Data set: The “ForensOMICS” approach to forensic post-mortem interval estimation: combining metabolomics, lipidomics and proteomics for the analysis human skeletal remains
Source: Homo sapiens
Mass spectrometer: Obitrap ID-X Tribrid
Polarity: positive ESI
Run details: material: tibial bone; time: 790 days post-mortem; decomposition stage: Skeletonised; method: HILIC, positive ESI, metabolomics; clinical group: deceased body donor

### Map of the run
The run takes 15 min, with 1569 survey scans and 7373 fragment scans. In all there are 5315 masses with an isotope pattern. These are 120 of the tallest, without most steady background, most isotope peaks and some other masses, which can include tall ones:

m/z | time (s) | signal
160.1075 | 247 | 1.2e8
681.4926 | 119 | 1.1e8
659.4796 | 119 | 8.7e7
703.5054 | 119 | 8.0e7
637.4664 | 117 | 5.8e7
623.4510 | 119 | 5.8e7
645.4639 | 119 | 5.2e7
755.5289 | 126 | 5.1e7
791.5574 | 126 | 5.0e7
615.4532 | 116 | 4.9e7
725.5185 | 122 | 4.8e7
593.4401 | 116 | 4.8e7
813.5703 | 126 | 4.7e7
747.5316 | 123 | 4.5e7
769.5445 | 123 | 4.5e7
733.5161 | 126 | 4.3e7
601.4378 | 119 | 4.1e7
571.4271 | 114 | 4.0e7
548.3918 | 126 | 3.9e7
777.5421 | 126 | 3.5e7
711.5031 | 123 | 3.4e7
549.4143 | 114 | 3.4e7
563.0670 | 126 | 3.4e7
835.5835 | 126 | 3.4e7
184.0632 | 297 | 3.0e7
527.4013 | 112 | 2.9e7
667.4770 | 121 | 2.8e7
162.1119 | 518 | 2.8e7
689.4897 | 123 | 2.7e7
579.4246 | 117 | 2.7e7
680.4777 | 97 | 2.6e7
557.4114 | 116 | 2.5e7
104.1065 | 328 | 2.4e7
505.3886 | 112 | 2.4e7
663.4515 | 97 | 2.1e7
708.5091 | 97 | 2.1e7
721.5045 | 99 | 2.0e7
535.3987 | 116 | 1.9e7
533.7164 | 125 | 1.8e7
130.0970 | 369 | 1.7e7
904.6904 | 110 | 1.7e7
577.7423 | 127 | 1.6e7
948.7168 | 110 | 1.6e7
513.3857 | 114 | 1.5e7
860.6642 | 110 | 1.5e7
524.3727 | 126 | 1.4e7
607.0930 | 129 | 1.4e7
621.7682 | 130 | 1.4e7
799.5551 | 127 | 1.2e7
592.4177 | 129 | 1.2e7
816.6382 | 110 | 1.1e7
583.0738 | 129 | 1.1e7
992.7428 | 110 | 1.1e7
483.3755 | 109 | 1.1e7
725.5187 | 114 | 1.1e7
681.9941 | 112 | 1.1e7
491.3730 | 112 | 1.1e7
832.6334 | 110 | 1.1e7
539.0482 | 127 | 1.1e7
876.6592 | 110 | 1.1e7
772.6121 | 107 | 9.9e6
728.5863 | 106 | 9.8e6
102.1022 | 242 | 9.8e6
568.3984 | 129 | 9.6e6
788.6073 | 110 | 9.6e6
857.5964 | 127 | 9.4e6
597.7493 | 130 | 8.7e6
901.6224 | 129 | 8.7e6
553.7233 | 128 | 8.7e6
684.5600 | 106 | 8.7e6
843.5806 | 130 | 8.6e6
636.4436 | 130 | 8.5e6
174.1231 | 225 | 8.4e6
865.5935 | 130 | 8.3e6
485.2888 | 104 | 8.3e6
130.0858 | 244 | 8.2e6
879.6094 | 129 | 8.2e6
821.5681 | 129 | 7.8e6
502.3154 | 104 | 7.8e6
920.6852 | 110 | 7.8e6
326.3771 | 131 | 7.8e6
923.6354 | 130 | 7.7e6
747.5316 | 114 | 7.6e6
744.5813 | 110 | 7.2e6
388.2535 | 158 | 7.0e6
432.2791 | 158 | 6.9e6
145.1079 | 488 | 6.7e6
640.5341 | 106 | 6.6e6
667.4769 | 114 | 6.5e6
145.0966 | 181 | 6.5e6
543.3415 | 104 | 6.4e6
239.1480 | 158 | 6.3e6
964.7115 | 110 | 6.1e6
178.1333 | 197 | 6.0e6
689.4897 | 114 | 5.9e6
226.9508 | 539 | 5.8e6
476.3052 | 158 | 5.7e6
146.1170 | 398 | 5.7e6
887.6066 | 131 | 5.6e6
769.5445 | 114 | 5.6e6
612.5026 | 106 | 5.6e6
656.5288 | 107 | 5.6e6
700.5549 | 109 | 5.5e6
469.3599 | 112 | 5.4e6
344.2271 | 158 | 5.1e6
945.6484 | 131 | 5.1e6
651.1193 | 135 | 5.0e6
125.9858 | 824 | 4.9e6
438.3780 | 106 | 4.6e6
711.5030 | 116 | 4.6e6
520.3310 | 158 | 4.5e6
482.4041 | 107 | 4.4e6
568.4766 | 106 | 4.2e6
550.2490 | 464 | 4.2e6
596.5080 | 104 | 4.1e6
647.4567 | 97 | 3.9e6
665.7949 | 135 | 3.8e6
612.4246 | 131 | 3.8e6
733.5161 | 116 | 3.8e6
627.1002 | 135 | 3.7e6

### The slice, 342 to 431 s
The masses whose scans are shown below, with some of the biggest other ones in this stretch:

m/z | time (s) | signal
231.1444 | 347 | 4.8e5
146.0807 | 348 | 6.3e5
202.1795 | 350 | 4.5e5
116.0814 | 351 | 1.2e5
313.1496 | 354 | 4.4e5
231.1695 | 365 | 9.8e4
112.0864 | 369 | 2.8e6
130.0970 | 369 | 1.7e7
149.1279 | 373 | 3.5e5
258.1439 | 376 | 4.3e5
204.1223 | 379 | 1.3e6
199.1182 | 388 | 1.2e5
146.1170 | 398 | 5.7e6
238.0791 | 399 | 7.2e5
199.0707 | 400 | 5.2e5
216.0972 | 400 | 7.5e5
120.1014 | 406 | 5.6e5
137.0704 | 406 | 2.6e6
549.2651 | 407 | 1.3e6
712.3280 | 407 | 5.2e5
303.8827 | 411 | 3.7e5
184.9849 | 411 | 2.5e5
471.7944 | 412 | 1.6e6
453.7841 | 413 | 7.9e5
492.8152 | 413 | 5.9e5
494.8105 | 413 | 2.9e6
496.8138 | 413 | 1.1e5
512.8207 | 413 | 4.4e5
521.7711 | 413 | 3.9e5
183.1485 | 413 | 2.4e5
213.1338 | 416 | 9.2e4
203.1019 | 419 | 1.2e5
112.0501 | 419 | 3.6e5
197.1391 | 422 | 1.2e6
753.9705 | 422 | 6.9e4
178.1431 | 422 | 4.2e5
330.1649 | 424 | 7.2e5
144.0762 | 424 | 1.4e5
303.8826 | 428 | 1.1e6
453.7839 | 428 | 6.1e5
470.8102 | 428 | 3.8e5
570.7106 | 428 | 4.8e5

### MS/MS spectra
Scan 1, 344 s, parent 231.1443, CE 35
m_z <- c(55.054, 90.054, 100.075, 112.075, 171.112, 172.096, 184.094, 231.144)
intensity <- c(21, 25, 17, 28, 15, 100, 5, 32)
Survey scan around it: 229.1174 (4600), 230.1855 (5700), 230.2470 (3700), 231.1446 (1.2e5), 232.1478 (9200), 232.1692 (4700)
Ion C9H19N4O3+, likely [M+H]+ of C9H18N4O3; structure open. Class: Carboxylic acids and derivatives.
Peak assignments:
- 55.054: C4H7+
- 90.054: C3H8NO2+
- 100.075: C5H10NO+
- 112.075: C6H10NO+
- 171.112: C8H15N2O2+ (CH4N2O lost)
- 172.096: C8H14NO3+ (CH5N3 lost)
- 231.144: C9H19N4O3+ (precursor)
Structure candidates for C9H18N4O3 [M+H]+, most likely first:
- 0.09 COC(=O)CNC(=O)CCCCN=C(N)N (in silico)
- 0.08 NC(N)=NCCCCC(=O)NCCC(=O)O (in silico)
- 0.83 none of these

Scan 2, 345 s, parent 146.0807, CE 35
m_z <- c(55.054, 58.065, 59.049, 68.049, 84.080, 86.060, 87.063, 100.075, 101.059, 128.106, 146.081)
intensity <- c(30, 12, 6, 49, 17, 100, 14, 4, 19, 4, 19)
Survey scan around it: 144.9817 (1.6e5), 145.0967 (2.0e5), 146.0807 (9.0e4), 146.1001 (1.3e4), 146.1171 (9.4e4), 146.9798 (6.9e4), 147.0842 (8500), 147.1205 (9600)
Ion C6H12NO3+, likely [M+H]+ of C6H11NO3; structure open.
Peak assignments:
- 55.054: C4H7+ (C2H5NO3 lost)
- 58.065: C3H8N+ (C3H4O3 lost)
- 59.049: C3H7O+ (C3H5NO2 lost)
- 68.049: C4H6N+ (C2H6O3 lost)
- 84.080: C5H10N+ (CH2O3 lost)
- 86.060: C4H8NO+ (C2H4O2 lost)
- 100.075: C5H10NO+ (CH2O2 lost)
- 101.059: C5H9O2+ (CH3NO lost)
- 146.081: C6H12NO3+ (precursor)
Structure candidates for C6H11NO3 [M+H]+, most likely first:
- 0.43 COC(=O)C1CC(O)CN1
- 0.57 none of these

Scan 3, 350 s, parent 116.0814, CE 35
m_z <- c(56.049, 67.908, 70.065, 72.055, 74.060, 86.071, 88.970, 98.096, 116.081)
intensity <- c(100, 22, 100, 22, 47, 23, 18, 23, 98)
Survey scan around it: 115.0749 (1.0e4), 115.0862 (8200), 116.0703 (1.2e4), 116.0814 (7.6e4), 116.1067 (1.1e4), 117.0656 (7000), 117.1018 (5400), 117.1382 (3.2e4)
Ion C4H10N3O+, likely [M+H]+ of C4H9N3O; structure open.
Peak assignments:
- 56.049: C3H6N+ (CH4N2O lost)
- 74.060: C3H8NO+ (CH2N2 lost)
- 86.071: C3H8N3+ (CH2O lost)
- 116.081: C4H10N3O+ (precursor)

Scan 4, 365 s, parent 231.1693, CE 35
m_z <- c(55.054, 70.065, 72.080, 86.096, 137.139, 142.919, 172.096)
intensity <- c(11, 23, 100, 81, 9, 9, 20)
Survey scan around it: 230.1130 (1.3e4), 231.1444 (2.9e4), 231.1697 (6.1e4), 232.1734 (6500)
Ion C11H23N2O3+, likely [M+H]+ of C11H22N2O3; structure open. Class: Carboxylic acids and derivatives.
Peak assignments:
- 55.054: C4H7+
- 70.065: C4H8N+
- 72.080: C4H10N+
- 86.096: C5H12N+
- 172.096: C8H14NO3+ (C3H9N lost)
Structure candidates for C11H22N2O3 [M+H]+, most likely first:
- 0.07 ValylIsoleucine, CCC(C)C(NC(=O)C(N)C(C)C)C(=O)O
- 0.03 Valylleucine, CC(C)CC(NC(=O)C(N)C(C)C)C(=O)O
- 0.90 none of these

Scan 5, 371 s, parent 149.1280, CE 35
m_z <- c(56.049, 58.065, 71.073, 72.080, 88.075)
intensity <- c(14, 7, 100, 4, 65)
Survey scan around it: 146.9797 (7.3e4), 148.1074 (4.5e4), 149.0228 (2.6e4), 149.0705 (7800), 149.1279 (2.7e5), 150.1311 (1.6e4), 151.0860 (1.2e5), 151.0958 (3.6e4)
Composition C6H17N2O2+; not identified further.
Peak assignments:
- 56.049: C3H6N+
- 58.065: C3H8N+ (C3H9NO2 lost)
- 72.080: C4H10N+ (C2H7NO2 lost)
- 88.075: C4H10NO+ (C2H7NO lost)

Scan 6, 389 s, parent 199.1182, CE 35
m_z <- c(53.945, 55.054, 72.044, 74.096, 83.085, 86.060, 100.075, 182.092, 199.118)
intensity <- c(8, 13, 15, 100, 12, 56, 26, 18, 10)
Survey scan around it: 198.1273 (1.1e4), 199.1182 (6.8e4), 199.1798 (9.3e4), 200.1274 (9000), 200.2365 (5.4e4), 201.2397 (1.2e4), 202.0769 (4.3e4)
Composition C8H15N4O2+; not identified further.
Peak assignments:
- 55.054: C4H7+
- 72.044: C3H6NO+
- 74.096: C4H12N+
- 83.085: C6H11+
- 86.060: C4H8NO+
- 100.075: C5H10NO+ (C3H5N3O lost)
- 182.092: C8H12N3O2+ (NH3 lost)
- 199.118: C8H15N4O2+ (precursor)

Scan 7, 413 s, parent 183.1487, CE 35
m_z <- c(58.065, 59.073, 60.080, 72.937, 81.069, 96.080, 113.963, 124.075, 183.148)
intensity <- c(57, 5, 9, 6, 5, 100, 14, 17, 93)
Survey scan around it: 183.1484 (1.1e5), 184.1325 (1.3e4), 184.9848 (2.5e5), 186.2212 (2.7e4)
Composition C10H19N2O+; not identified further.
Peak assignments:
- 58.065: C3H8N+
- 60.080: C3H10N+
- 81.069: C6H9+
- 96.080: C6H10N+ (C4H9NO lost)
- 124.075: C7H10NO+ (C3H9N lost)
- 183.148: C10H19N2O+ (precursor)

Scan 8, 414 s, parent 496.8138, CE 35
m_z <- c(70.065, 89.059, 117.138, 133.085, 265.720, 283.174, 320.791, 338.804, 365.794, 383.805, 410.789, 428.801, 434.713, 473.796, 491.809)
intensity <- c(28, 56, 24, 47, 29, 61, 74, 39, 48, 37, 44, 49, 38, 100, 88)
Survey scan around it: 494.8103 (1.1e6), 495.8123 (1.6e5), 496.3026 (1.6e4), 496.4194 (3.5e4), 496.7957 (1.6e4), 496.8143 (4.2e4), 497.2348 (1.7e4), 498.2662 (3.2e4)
Likely inorganic or metal-containing ion. The spectrum may be mixed.

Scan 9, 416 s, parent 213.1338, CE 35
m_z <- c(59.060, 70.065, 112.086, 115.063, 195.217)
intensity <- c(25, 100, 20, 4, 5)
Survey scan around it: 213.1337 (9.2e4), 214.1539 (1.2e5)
Composition C9H17N4O2+; not identified further.
Peak assignments:
- 59.060: C2H7N2+
- 70.065: C4H8N+
- 112.086: C5H10N3+

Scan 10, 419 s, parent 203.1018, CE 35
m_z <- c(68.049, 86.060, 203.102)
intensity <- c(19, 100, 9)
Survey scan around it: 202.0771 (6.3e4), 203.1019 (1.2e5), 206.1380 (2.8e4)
Composition C8H15N2O4+; not identified further. Class: Carboxylic acids and derivatives.
Peak assignments:
- 68.049: C4H6N+
- 86.060: C4H8NO+
- 203.102: C8H15N2O4+ (precursor)
Structure candidates for C8H14N2O4 [M+H]+, most likely first:
- 0.28 Hydroxyprolyl-Alanine, CC(NC(=O)C1CC(O)CN1)C(=O)O
- 0.06 H-Ala-Hyp-OH, CC(N)C(=O)N1CC(O)CC1C(=O)O
- 0.66 none of these

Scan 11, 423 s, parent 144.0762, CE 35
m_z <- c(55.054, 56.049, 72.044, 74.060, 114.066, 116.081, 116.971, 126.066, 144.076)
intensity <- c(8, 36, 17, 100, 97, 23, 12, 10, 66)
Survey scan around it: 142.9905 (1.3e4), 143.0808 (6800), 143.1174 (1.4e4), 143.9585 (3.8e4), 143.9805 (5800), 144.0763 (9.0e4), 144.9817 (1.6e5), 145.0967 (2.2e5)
Ion C5H10N3O2+, likely [M+H]+ of C5H9N3O2; structure open.
Peak assignments:
- 55.054: C4H7+ (CH3N3O2 lost)
- 56.049: C3H6N+ (C2H4N2O2 lost)
- 72.044: C3H6NO+ (C2H4N2O lost)
- 74.060: C3H8NO+ (C2H2N2O lost)
- 114.066: C4H8N3O+ (CH2O lost)
- 116.081: C4H10N3O+ (CO lost)
- 126.066: C5H8N3O+ (H2O lost)
- 144.076: C5H10N3O2+ (precursor)

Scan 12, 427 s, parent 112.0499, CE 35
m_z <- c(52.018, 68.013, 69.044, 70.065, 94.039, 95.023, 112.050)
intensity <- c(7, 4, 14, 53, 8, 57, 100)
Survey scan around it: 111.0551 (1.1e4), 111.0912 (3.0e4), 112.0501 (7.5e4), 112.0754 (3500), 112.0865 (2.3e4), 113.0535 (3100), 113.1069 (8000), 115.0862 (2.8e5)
Likely Cytosine, N=c1ccnc(O)[nH]1 (C4H5N3O, [M+H]+). Class: Diazines.
Peak assignments:
- 52.018: C3H2N+ (CH4N2O lost)
- 68.013: C3H2NO+ (CH4N2 lost)
- 69.044: C3H5N2+ (HNCO lost)
- 94.039: C4H4N3+ (H2O lost)
- 95.023: C4H3N2O+ (NH3 lost)
- 112.050: C4H6N3O+ (precursor)
Structure candidates for C4H5N3O [M+H]+, most likely first:
- 0.82 Cytosine, N=c1ccnc(O)[nH]1
- 0.18 none of these

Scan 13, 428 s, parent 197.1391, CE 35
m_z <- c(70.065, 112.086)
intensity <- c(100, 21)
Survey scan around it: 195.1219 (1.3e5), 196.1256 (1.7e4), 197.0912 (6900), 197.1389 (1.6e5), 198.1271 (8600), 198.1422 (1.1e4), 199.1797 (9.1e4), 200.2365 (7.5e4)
Ion C9H17N4O+, likely [M+H]+ of C9H16N4O; structure open.
Peak assignments:
- 70.065: C4H8N+
- 112.086: C5H10N3+ (C4H7NO lost)

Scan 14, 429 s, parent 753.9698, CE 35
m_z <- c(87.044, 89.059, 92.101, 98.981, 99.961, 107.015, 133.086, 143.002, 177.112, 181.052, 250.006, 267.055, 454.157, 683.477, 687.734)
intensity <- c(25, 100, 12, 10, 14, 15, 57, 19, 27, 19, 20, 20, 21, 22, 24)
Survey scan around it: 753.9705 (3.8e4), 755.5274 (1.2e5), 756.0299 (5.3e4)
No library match. No confident formula.

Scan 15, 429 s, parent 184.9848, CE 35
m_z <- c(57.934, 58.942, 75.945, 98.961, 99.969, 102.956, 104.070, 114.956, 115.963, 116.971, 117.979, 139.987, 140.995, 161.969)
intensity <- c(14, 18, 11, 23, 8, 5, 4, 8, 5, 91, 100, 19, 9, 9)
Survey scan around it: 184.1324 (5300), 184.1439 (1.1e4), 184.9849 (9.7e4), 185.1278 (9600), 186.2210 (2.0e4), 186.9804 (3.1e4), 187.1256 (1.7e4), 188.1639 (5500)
Likely inorganic or metal-containing ion.

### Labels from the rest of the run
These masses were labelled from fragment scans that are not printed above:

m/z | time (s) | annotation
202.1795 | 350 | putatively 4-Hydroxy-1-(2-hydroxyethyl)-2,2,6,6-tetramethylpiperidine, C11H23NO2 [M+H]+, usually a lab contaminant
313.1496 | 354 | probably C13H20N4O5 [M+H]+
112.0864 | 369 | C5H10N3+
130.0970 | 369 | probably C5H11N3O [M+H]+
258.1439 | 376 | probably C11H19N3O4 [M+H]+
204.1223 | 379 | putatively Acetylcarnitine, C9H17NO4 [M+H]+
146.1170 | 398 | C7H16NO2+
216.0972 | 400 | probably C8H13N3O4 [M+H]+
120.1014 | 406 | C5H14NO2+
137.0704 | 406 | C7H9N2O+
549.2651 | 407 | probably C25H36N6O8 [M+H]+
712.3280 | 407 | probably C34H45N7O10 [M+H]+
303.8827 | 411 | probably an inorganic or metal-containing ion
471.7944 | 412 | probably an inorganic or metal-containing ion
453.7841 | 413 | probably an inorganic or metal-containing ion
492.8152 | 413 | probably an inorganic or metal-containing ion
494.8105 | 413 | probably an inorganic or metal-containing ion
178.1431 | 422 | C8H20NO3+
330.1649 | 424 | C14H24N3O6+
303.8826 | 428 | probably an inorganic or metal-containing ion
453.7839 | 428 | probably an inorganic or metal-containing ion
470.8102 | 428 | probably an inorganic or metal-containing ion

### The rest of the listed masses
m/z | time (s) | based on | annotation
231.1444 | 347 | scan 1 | probably C9H18N4O3 [M+H]+
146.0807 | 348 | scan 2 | probably C6H11NO3 [M+H]+
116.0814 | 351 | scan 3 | probably C4H9N3O [M+H]+
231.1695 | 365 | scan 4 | probably C11H22N2O3 [M+H]+
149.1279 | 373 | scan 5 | C6H17N2O2+
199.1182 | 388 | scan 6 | C8H15N4O2+
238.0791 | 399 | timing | probably [M+Na]+ of the molecule that gives 216.0972 (C8H13N3O4)
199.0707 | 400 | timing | probably [M+H-NH3]+ of the molecule that gives 216.0972 (C8H13N3O4)
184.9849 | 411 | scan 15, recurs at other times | probably an inorganic or metal-containing ion (perhaps background, or a peak's tail)
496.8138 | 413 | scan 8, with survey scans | probably an isotope peak of 494.8105
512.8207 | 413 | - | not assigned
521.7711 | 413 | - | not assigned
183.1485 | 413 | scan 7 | C10H19N2O+
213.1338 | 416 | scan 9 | C9H17N4O2+
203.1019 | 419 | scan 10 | C8H15N2O4+
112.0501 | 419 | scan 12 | likely Cytosine, C4H5N3O [M+H]+
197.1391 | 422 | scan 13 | probably C9H16N4O [M+H]+
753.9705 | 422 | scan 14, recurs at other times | not assigned (perhaps background, or a peak's tail)
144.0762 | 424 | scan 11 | probably C5H9N3O2 [M+H]+
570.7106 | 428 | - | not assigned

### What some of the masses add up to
- At 400 s, 3 masses probably come from one molecule, C8H13N3O4: 216.0972 [M+H]+, 238.0791 [M+Na]+ and 199.0707 [M+H-NH3]+.